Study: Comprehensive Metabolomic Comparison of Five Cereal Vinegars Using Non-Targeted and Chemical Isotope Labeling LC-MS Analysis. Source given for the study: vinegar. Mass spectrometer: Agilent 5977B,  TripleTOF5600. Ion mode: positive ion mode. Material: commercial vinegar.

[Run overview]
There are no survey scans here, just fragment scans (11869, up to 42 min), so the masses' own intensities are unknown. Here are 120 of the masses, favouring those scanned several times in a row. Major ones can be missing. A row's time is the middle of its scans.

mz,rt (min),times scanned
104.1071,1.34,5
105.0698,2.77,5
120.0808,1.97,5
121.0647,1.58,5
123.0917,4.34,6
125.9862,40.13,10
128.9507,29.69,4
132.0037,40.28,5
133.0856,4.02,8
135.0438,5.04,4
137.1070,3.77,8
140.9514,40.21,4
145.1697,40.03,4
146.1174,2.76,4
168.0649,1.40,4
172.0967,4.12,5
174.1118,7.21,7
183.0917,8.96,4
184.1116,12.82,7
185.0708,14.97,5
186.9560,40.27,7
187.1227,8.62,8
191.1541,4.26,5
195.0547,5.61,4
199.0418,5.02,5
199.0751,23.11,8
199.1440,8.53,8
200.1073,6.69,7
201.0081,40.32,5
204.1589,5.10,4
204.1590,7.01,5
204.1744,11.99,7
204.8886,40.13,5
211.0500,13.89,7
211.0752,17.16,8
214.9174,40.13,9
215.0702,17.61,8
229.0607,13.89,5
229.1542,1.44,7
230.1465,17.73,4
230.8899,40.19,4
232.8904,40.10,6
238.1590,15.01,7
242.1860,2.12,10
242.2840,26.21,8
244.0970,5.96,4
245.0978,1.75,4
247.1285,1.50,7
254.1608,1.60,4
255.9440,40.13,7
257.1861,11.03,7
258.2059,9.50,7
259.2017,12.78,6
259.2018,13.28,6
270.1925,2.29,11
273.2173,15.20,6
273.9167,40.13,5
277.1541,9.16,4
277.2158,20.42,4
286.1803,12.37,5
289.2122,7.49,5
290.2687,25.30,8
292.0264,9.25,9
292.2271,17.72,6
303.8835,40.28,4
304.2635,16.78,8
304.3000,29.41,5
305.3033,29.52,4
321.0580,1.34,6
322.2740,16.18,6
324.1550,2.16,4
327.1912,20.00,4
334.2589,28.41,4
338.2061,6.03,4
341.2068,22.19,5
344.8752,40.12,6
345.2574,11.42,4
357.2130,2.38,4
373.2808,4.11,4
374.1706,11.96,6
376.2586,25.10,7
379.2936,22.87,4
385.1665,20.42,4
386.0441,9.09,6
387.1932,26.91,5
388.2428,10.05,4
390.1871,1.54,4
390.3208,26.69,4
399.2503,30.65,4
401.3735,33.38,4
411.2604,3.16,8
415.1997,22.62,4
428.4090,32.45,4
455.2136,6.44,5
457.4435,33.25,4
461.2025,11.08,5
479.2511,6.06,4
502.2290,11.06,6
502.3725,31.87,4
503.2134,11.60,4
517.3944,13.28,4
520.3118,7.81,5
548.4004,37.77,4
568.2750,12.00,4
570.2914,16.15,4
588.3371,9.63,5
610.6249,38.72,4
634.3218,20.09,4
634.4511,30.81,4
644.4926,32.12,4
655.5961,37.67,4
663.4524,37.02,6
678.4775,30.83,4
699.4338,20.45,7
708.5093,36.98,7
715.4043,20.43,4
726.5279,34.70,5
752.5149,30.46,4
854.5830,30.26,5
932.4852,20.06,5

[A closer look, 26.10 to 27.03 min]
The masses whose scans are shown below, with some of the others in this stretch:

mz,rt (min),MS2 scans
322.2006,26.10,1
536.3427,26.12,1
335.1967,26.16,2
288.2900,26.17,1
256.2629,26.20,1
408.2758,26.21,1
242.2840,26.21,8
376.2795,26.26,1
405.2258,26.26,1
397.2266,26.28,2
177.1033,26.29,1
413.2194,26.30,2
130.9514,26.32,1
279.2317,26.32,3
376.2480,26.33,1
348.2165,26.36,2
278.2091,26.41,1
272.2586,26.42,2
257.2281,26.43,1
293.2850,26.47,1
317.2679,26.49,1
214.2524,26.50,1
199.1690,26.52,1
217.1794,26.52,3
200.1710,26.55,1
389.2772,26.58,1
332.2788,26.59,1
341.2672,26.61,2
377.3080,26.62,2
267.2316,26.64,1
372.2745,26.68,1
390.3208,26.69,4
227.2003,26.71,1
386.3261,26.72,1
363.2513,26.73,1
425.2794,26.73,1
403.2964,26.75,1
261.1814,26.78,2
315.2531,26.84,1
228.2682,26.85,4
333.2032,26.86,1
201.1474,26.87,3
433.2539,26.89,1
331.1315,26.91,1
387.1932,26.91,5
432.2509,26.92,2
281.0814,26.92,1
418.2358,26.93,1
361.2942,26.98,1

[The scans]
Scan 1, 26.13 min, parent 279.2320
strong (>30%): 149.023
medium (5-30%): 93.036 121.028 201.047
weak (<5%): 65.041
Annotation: Ion formula probably C18H31O2+. The call may need more than this one scan. Much of the strong signal is not assigned to this ion.

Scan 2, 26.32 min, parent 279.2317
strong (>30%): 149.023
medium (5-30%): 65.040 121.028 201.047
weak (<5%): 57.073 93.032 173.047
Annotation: Ion formula probably C18H31O2+. The call may need more than this one scan. Much of the strong signal is not assigned to this ion.

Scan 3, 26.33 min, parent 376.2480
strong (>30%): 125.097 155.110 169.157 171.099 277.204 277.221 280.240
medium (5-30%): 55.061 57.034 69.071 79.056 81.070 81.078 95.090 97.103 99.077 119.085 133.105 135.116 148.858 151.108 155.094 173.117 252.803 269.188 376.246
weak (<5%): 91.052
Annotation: Ion formula probably C22H34NO4+. Much of the strong signal is not assigned to this ion.

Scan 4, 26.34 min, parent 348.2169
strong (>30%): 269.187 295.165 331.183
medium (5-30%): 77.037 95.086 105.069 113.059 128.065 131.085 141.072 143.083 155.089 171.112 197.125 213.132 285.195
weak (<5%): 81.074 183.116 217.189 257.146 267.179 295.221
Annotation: Ion formula probably C20H30NO4+. Much of the strong signal is not assigned to this ion.

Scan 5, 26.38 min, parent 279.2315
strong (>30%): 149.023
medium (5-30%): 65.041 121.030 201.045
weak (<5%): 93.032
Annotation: Ion formula probably C18H31O2+. The call may need more than this one scan. Much of the strong signal is not assigned to this ion.

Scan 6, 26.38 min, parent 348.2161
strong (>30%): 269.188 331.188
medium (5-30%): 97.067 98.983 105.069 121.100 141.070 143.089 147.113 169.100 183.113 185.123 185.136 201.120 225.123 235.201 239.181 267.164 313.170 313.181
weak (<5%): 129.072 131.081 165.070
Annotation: The ion is C20H30NO4+.
Assigned peaks: 313.181 C20H25O3+ (H2O + NH3 lost); 269.188 C19H25O+ (CH5NO3 lost); 239.181 C18H23+ (C2H7NO4 lost); 165.070 C13H9+; 141.070 C11H9+; 121.100 C9H13+; 105.069 C8H9+

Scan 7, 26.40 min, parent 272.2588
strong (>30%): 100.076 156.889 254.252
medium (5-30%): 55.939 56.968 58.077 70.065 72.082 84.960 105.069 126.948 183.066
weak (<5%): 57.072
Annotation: Ion formula probably C16H34NO2+.

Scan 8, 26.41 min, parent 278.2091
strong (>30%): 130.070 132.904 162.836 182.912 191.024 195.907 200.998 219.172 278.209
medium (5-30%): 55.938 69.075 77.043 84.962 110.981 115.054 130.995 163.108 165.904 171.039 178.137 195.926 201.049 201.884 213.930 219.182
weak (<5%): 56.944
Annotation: Ion formula probably C15H29NNaO2+. This ion alone may not settle the call. Much of the strong signal is not assigned to this ion.

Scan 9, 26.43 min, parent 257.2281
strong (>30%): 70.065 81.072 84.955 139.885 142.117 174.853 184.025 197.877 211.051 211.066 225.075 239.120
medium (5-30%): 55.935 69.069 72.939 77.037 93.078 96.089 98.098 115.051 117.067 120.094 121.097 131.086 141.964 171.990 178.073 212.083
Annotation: Small ions: 131.086 C10H11+, 69.069 C5H9+. No confident formula. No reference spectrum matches.

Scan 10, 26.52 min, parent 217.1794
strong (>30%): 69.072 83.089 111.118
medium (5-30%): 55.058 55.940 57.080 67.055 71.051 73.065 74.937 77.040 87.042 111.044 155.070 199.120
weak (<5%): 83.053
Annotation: Ion C12H25O3+, likely [M+H]+ of C12H24O3; structure open. Much of the strong signal is not assigned to this ion.

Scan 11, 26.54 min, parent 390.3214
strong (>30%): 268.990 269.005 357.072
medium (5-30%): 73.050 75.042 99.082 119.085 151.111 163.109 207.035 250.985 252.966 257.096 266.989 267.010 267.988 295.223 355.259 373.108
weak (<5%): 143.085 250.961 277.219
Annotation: Small ions: 119.085 C9H11+, 99.082 C6H11O+. No confident formula. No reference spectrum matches.

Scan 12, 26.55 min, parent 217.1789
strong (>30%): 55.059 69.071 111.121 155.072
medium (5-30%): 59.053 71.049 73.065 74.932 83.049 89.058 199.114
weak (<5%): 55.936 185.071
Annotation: Ion C12H25O3+, likely [M+H]+ of C12H24O3; structure open. Much of the strong signal is not assigned to this ion.

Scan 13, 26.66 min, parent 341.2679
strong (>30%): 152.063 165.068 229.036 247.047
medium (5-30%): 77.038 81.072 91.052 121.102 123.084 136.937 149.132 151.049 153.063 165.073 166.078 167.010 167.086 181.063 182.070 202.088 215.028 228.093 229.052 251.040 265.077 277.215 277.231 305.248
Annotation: Small ions: 149.132 C11H17+, 121.102 C9H13+. No confident formula. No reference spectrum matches.

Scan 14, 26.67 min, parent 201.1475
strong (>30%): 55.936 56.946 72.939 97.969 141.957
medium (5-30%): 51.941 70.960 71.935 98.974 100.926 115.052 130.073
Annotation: Likely inorganic or metal-containing ion. A better scan would help confirm this.

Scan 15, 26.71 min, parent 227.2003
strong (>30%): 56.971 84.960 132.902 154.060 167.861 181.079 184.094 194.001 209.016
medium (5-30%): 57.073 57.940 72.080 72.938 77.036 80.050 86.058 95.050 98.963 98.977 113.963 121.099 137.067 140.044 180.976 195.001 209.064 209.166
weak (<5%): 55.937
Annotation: Ion formula probably C14H27O2+. Much of the strong signal is not assigned to this ion.

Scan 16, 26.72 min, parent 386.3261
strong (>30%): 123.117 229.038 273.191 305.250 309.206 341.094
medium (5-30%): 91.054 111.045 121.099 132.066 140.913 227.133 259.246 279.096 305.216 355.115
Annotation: Small ions: 123.117 C9H15+, 111.045 C6H7O2+, 91.054 C7H7+. No confident formula. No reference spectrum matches.

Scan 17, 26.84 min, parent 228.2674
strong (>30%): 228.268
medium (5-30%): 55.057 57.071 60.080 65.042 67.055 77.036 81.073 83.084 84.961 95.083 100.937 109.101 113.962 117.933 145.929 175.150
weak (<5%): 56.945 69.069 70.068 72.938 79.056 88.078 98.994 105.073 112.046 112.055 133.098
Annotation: Ion formula probably C15H34N+.

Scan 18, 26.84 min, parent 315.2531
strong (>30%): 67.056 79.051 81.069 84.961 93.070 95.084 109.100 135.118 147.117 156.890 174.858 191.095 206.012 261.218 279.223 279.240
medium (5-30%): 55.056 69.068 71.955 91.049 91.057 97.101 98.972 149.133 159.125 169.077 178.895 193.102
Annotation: The ion is C18H35O4+.

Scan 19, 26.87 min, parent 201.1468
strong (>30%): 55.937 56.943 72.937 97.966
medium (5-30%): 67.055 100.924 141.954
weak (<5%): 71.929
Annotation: Likely inorganic or metal-containing ion.

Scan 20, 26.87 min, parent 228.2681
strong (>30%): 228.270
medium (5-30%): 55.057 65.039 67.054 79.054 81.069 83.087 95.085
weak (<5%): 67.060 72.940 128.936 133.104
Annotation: Ion formula probably C15H34N+. A better scan would help confirm this.

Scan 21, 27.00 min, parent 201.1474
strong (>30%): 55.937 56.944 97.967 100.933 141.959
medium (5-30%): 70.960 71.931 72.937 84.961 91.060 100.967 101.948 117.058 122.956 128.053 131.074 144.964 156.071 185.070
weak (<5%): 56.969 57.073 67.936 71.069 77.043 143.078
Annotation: Likely inorganic or metal-containing ion.

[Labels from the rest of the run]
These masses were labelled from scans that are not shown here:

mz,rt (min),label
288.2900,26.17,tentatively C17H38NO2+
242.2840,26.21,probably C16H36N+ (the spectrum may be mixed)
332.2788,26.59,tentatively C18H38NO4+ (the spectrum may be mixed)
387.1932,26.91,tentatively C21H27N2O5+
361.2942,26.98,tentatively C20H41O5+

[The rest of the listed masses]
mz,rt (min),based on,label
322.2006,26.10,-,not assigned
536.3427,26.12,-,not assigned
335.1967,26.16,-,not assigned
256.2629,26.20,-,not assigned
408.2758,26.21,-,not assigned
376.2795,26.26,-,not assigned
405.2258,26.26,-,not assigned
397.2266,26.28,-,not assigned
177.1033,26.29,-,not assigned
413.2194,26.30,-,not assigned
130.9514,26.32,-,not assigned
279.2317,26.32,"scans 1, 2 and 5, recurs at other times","tentatively C18H31O2+ (the spectrum may be mixed) (perhaps background, or a peak's tail)"
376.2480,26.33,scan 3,tentatively C22H34NO4+ (the spectrum may be mixed)
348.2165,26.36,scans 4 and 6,tentatively C20H30NO4+ (the spectrum may be mixed)
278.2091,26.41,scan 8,tentatively C15H29NNaO2+ (the spectrum may be mixed)
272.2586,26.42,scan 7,tentatively C16H34NO2+
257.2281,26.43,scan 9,not assigned
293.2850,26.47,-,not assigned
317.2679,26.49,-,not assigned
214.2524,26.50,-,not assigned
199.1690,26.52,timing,probably [M+H-H2O]+ of the molecule that gives 217.1794 (C12H24O3)
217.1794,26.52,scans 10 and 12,probably C12H24O3 [M+H]+ (the spectrum may be mixed)
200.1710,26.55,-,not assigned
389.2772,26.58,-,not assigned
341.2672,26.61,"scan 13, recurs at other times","not assigned (perhaps background, or a peak's tail)"
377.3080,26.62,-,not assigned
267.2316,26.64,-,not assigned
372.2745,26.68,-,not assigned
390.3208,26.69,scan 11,not assigned
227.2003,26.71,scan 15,tentatively C14H27O2+ (the spectrum may be mixed)
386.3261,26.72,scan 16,not assigned
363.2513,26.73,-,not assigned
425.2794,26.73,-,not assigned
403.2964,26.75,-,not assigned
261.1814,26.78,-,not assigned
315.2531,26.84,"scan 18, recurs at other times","probably C18H35O4+ (perhaps background, or a peak's tail)"
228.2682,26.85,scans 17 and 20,tentatively C15H34N+
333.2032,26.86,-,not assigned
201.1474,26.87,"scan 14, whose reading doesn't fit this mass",not assigned
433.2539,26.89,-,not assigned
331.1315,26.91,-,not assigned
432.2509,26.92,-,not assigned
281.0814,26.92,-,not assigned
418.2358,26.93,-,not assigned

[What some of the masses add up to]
- At 26.52 min, 2 masses probably come from one molecule, C12H24O3: 217.1794 [M+H]+ and 199.1690 [M+H-H2O]+.